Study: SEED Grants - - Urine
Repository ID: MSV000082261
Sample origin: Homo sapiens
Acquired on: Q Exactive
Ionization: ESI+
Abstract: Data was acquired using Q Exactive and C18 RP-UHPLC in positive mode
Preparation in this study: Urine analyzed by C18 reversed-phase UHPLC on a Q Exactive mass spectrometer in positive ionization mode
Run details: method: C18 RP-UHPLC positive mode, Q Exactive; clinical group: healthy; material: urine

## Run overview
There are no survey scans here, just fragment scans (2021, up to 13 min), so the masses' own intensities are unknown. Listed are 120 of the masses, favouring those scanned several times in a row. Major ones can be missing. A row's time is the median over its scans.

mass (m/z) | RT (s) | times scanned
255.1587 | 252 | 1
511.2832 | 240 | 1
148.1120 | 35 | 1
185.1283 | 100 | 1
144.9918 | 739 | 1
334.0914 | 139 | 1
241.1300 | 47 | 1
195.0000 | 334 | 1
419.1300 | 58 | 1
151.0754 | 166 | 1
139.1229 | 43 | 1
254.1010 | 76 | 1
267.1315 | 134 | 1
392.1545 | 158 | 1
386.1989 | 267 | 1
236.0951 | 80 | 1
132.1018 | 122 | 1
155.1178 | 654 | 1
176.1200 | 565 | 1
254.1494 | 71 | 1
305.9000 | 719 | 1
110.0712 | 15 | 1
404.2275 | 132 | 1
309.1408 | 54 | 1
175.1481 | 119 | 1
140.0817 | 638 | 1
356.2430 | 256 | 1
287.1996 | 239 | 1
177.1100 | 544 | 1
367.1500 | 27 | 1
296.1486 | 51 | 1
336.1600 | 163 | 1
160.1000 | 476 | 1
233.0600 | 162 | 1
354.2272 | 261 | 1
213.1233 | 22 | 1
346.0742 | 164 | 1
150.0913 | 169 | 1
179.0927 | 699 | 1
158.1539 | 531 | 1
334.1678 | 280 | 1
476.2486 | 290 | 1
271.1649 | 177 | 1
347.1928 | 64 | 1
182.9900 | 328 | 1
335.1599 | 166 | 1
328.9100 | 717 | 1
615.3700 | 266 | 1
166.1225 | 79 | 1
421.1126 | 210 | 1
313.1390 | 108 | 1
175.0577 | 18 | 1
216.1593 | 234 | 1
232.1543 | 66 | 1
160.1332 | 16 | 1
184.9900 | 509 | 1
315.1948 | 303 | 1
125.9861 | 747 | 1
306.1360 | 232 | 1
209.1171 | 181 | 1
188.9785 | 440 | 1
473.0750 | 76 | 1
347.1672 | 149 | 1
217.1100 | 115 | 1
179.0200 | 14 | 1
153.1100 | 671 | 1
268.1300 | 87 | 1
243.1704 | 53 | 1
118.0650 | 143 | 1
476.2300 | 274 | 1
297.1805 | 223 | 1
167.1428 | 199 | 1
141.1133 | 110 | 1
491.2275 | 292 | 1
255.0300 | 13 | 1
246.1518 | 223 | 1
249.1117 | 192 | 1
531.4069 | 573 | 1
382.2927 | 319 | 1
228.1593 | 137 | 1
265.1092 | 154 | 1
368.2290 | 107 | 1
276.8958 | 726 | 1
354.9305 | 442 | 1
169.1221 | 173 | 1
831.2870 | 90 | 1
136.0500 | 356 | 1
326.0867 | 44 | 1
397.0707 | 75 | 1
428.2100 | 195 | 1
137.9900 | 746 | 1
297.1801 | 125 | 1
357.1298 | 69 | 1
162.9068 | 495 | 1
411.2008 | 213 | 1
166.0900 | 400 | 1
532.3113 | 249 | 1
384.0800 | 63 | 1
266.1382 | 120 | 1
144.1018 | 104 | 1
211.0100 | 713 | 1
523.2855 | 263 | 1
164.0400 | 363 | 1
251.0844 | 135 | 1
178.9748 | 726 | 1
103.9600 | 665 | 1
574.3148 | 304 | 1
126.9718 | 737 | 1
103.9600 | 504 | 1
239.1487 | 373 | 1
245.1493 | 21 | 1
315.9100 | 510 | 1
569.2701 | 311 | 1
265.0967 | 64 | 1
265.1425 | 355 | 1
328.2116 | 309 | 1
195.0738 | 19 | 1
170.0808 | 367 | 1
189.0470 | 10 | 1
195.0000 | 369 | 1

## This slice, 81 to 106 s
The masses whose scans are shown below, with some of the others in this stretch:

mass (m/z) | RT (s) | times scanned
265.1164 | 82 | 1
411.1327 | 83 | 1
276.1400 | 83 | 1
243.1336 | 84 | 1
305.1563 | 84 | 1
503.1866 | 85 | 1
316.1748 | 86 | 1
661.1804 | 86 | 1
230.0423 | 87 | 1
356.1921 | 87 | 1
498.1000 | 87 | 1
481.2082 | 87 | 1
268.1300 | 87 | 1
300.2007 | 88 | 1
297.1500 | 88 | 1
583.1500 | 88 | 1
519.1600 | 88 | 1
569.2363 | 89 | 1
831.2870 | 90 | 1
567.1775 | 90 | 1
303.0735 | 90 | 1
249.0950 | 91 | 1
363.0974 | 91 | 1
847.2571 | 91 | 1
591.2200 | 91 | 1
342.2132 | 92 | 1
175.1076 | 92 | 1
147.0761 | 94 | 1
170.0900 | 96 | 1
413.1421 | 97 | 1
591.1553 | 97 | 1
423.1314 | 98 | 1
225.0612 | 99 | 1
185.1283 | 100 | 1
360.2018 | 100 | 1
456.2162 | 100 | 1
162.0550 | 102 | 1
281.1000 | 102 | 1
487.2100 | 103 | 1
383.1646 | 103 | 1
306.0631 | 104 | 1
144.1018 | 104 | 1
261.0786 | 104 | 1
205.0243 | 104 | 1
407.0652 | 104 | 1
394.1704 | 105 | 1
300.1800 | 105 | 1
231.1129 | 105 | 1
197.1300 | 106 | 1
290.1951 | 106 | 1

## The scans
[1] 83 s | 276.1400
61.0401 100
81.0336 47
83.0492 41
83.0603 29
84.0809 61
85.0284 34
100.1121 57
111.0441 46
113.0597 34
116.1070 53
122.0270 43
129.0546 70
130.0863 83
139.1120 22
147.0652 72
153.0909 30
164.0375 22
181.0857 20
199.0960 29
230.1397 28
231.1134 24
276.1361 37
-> Small ions: 139.1120 C9H15O+, 116.1070 C6H14NO+, 100.1121 C6H14N+, 84.0809 C5H10N+, 83.0492 C5H7O+, 81.0336 C5H5O+. Often a marker: 84.0809 (lysine or pipecolate immonium); isomers are possible.

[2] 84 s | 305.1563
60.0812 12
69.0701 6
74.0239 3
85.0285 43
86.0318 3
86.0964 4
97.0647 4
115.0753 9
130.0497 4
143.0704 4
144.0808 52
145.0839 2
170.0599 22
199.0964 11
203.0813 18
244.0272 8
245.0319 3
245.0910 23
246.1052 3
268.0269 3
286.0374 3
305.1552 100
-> Composition C12H26NaO7+; not identified further. Another ion of the same compound would help confirm this.

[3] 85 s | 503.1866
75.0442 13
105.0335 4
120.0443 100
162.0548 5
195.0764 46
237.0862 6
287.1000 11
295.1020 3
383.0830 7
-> Tentative formulas, best first: C21H31N2O12+ 0.83. If C21H31N2O12+: fragment formulas: 237.0862 C11H13N2O4+, 195.0764 C9H11N2O3+, 162.0548 C9H8NO2+, 120.0443 C7H6NO+, 75.0442 C3H7O2+.

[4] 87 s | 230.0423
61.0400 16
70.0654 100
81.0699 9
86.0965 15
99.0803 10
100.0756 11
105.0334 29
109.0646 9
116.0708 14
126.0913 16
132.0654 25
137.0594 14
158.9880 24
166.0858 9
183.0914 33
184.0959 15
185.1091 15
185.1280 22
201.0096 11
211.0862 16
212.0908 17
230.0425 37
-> Best ion formula, uncertain: C7H13KNO5+. (p = 0.63).
Assigned peaks: 70.0654: C4H8N+; 81.0699: C6H9+; 86.0965: C5H12N+; 99.0803: C6H11O+; 100.0756: C5H10NO+; 105.0334: C7H5O+; 109.0646: C7H9O+; 116.0708: C5H10NO2+; 132.0654: C5H10NO3+ loss of C2H3KO2; 230.0425: precursor

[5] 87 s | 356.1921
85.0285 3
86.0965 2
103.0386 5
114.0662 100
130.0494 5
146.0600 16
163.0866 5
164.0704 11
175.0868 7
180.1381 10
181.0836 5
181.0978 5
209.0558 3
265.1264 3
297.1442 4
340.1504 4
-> Best ion formula, uncertain: C14H30NO9+. A better scan would help confirm this.

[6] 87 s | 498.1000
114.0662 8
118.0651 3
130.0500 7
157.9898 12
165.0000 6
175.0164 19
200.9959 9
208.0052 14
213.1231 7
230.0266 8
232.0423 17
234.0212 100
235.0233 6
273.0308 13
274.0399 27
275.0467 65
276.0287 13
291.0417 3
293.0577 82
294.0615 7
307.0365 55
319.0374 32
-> Tentative formulas, best first: C20H24N3O8S2+ 0.22. Small ions: 130.0500 C5H8NO3+, 114.0662 C4H8N3O+.

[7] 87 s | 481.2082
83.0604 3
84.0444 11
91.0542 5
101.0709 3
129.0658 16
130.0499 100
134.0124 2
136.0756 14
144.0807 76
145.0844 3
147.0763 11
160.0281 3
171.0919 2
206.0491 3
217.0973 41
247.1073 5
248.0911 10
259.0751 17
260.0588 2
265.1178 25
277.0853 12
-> Tentative formulas, best first: C25H29N4O6+ 0.13. Small ions: 147.0763 C5H11N2O3+, 144.0807 C10H10N+, 136.0756 C8H10NO+, 130.0499 C5H8NO3+, 129.0658 C5H9N2O2+, 91.0542 C7H7+, 84.0444 C4H6NO+.

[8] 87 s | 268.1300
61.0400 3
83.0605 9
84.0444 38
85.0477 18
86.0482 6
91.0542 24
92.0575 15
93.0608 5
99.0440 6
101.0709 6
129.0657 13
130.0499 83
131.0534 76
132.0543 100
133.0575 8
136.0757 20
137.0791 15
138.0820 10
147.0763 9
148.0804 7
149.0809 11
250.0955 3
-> Small ions: 147.0763 C5H11N2O3+, 136.0757 C8H10NO+, 130.0499 C5H8NO3+, 129.0657 C5H9N2O2+, 101.0709 C4H9N2O+, 99.0440 C5H7O2+, 91.0542 C7H7+, 84.0444 C4H6NO+, 83.0605 C4H7N2+. Often a marker: 136.0757 (tyrosine immonium), 91.0542 (benzyl or tropylium), 84.0444 (glutamate or glutamine fragment); isomers are possible.

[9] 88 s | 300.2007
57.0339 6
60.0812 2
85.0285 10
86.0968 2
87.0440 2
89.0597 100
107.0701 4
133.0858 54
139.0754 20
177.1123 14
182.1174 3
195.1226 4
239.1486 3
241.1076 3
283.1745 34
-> [M+NH4]+ of C12H26O7, probably Hexaethylene glycol, OCCOCCOCCOCCOCCOCCO. (p = 0.74). Class: Organooxygen compounds.
Assigned peaks: 57.0339: C3H5O+; 85.0285: C4H5O2+; 89.0597: C4H9O2+; 133.0858: C6H13O3+; 139.0754: C8H11O2+; 195.1226: C8H19O5+; 283.1745: C12H27O7+ loss of NH3
Possible structures for C12H26O7 [M+NH4]+ (probability): Hexaethylene glycol, OCCOCCOCCOCCOCCOCCO: 74%; something else: 26%

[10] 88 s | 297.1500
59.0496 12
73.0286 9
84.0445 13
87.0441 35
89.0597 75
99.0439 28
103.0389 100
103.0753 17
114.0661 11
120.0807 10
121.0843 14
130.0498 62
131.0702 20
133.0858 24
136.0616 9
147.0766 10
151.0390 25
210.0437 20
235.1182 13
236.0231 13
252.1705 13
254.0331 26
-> Small ions: 147.0766 C5H11N2O3+, 133.0858 C6H13O3+, 131.0702 C6H11O3+, 114.0661 C4H8N3O+, 103.0753 C5H11O2+, 103.0389 C4H7O3+, 89.0597 C4H9O2+, 87.0441 C4H7O2+, 84.0445 C4H6NO+, 73.0286 C3H5O2+, 59.0496 C3H7O+. Often a marker: 133.0858 (polyethylene glycol unit), 89.0597 (polyethylene glycol unit); isomers are possible.

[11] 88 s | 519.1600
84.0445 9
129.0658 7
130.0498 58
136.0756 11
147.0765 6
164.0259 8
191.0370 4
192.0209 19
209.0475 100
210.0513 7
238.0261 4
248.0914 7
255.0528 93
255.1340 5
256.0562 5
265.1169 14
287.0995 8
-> Tentative formulas, best first: C24H27N2O11+ 0.54; C18H28N6O10P+ 0.16. If C24H27N2O11+: fragments: 255.1340 C12H19N2O4+, 248.0914 C13H14NO4+, 147.0765 C5H11N2O3+, 136.0756 C8H10NO+, 130.0498 C5H8NO3+, 129.0658 C5H9N2O2+, 84.0445 C4H6NO+.

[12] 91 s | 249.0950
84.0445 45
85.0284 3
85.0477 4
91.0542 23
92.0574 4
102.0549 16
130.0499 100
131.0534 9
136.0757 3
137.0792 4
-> [M+H-H2O]+ of C13H15NO5; a weak lead is N-Phenylacetylglutamic acid, O=C(O)CCC(NC(=O)Cc1ccccc1)C(=O)O or something close to it. (p = 0.52) Class: Carboxylic acids and derivatives. What was isolated is the M+1 isotope of that ion.

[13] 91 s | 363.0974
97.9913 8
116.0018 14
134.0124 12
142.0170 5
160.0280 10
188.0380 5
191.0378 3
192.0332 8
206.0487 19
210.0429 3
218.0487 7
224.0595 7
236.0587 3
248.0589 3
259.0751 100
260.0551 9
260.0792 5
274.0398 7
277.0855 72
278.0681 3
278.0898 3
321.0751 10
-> Likely calcium adduct ion: CaC14H19N4O5+. (p = 0.53)

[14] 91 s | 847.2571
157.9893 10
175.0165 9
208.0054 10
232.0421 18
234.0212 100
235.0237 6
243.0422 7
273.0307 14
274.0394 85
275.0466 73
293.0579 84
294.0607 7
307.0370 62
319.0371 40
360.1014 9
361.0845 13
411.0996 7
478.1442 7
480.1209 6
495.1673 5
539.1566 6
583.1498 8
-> [2M+Na]+ of C15H20N6O8; a weak lead is N6-Threonylcarbamoyladenosine, CC(O)C(NC(=O)Nc1ncnc2c1ncn2C1OC(CO)C(O)C1O)C(=O)O or something close to it. Another ion of the same compound would help confirm this. (p = 0.61)

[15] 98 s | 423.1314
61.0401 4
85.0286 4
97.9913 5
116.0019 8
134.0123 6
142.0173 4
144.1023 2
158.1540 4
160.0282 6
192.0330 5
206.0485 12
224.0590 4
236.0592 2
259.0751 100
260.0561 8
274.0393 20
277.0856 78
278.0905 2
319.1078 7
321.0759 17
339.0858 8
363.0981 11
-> Tentative formulas, best first: C20H24ClN2O6+ 0.21.

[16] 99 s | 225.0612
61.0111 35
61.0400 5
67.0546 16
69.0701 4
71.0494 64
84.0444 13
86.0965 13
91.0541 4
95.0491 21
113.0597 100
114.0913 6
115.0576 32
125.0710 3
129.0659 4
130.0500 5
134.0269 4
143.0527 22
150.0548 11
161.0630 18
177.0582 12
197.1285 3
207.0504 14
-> Mass differences fit H2O to 207.0504, CH4S to 177.0582. Small ions: 130.0500 C5H8NO3+, 84.0444 C4H6NO+.

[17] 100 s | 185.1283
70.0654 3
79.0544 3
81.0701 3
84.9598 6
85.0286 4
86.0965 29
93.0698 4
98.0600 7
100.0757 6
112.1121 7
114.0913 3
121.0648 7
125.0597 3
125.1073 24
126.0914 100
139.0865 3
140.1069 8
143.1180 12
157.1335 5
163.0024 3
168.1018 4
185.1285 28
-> Composition C9H17N2O2+; not identified further. (p = 0.94).
Assigned peaks: 86.0965: C5H12N+ loss of C4H5NO2; 98.0600: C5H8NO+ loss of C4H9NO; 100.0757: C5H10NO+ loss of C4H7NO; 112.1121: C7H14N+ loss of C2H3NO2; 121.0648: C8H9O+; 125.1073: C7H13N2+ loss of C2H4O2; 126.0914: C7H12NO+ loss of C2H5NO; 140.1069: C8H14NO+ loss of CH3NO; 143.1180: C7H15N2O+ loss of C2H2O; 157.1335: C8H17N2O+ loss of CO; 185.1285: precursor

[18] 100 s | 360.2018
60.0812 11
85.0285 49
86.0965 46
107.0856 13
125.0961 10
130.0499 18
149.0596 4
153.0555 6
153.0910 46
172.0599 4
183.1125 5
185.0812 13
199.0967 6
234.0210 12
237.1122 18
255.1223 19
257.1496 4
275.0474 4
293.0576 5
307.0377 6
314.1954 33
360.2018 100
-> Tentatively the lipid CAR 10:2;O3 (C17H29NO7, [M+H]+). (p = 0.64).
Assigned peaks: 60.0812: C3H10N+; 85.0285: C4H5O2+; 86.0965: C5H12N+; 107.0856: C8H11+; 125.0961: C8H13O+; 130.0499: C5H8NO3+; 149.0596: C9H9O2+; 153.0555: C8H9O3+; 153.0910: C9H13O2+; 172.0599: C7H10NO4+; 185.0812: C9H13O4+; 199.0967: C10H15O4+; 255.1223: C13H19O5+; 314.1954: C16H28NO5+ loss of CH2O2; 360.2018: precursor

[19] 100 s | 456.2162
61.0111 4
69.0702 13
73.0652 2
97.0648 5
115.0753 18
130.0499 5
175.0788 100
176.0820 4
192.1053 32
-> Tentative formulas, best first: C21H34N3O6S+ 0.66. If right, neutral C21H33N3O6S, [M+H]+. If C21H34N3O6S+: fragments: 192.1053 C8H18NO2S+, 175.0788 C8H15O2S+, 130.0499 C5H8NO3+, 115.0753 C6H11O2+, 97.0648 C6H9O+, 69.0702 C5H9+, 61.0111 C2H5S+.

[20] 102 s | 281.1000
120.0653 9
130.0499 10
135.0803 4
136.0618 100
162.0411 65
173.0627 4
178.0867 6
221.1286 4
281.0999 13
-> [M+H]+ of C10H12N6O4; best candidate, uncertain: 3-hydroxy-2-(7H-purin-6-ylcarbamoylamino)butanoic acid, CC(O)C(NC(=O)Nc1ncnc2nc[nH]c12)C(=O)O. (p = 0.65).
Assigned peaks: 120.0653: C4H10NO3+; 130.0499: C5H8NO3+; 136.0618: C5H6N5+; 162.0411: C6H4N5O+; 281.0999: precursor
Possible structures for C10H12N6O4 [M+H]+ (probability): 3-hydroxy-2-(7H-purin-6-ylcarbamoylamino)butanoic acid, CC(O)C(NC(=O)Nc1ncnc2nc[nH]c12)C(=O)O: 65%; something else: 35%

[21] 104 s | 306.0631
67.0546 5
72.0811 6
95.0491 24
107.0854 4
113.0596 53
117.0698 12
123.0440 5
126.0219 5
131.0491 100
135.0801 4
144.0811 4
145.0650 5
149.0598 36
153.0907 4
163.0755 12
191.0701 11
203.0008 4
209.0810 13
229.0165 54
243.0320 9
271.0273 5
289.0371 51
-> Best ion formula, uncertain: C11H16NO7S+. (p = 0.70).
Assigned peaks: 67.0546: C5H7+; 95.0491: C6H7O+; 107.0854: C8H11+; 113.0596: C6H9O2+; 117.0698: C9H9+; 123.0440: C7H7O2+; 131.0491: C9H7O+; 135.0801: C9H11O+; 145.0650: C10H9O+; 149.0598: C9H9O2+; 163.0755: C10H11O2+; 203.0008: C7H7O5S+; 209.0810: C11H13O4+ loss of H3NO3S; 229.0165: C9H9O5S+ loss of C2H7NO2; 243.0320: C10H11O5S+ loss of CH5NO2; 271.0273: C11H11O6S+ loss of H2O + NH3; 289.0371: C11H13O7S+ loss of NH3
Possible structures for C11H12O7S [M+NH4]+ (probability): O=C1CCC(Cc2ccc(O)c(OS(=O)(=O)O)c2)O1: 16%; O=C1CCC(Cc2ccc(OS(=O)(=O)O)c(O)c2)O1: 4%; something else: 80%

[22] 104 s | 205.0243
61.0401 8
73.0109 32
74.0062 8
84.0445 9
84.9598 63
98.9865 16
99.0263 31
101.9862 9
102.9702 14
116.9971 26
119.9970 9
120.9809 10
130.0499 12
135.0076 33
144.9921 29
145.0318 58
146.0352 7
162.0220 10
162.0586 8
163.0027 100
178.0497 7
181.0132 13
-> Likely calcium adduct ion: CaC3H9N4O4+. (p = 0.63)

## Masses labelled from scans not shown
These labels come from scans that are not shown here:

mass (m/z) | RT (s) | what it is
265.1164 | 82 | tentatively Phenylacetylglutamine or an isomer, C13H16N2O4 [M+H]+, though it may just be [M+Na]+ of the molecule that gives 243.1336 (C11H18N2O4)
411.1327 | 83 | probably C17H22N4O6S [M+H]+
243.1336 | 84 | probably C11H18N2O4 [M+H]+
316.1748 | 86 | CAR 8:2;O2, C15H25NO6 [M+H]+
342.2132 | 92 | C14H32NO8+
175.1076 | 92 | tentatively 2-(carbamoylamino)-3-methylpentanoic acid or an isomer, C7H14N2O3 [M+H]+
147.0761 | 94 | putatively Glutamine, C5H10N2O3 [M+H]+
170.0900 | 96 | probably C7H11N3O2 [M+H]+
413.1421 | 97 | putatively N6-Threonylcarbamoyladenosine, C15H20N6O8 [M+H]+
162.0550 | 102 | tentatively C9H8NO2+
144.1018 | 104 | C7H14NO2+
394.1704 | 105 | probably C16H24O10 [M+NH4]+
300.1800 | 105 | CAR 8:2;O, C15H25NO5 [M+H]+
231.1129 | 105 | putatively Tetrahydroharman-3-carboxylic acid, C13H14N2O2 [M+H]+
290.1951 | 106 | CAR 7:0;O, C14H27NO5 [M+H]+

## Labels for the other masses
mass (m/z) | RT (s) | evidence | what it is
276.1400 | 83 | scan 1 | unassigned
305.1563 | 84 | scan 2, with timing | probably [M+Na]+ of the molecule that gives 300.2007 (likely Hexaethylene glycol), usually a lab contaminant
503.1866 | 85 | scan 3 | unassigned
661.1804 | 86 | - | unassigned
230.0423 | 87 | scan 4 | tentatively C7H13KNO5+
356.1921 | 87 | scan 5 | tentatively C14H30NO9+
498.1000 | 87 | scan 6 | unassigned
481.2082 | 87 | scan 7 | unassigned
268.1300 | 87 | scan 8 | unassigned
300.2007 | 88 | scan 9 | likely Hexaethylene glycol, C12H26O7 [M+NH4]+, usually a lab contaminant
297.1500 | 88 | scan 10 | unassigned
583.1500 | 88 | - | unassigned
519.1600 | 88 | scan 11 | unassigned
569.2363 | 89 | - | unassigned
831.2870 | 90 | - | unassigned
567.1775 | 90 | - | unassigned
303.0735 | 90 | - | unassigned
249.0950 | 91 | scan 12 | perhaps an isotope peak of C13H14NO4+
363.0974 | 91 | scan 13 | probably a calcium adduct ion
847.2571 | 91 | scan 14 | tentatively N6-Threonylcarbamoyladenosine or an isomer, C15H20N6O8 [2M+Na]+
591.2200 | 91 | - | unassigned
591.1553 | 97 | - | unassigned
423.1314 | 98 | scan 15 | unassigned
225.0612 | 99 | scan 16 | unassigned
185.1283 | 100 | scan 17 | C9H17N2O2+
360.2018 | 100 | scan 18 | tentatively CAR 10:2;O3, C17H29NO7 [M+H]+
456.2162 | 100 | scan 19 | unassigned
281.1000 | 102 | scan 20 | tentatively 3-hydroxy-2-(7H-purin-6-ylcarbamoylamino)butanoic acid, C10H12N6O4 [M+H]+
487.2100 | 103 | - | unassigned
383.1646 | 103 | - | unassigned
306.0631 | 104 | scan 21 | tentatively C11H16NO7S+
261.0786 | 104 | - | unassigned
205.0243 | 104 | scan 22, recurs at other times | probably a calcium adduct ion (perhaps background, or a peak's tail)
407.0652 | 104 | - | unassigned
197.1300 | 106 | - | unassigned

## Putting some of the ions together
- At 88 s, 2 masses probably come from one molecule, likely Hexaethylene glycol (C12H26O7), usually a lab contaminant: 300.2007 [M+NH4]+ and 305.1563 [M+Na]+.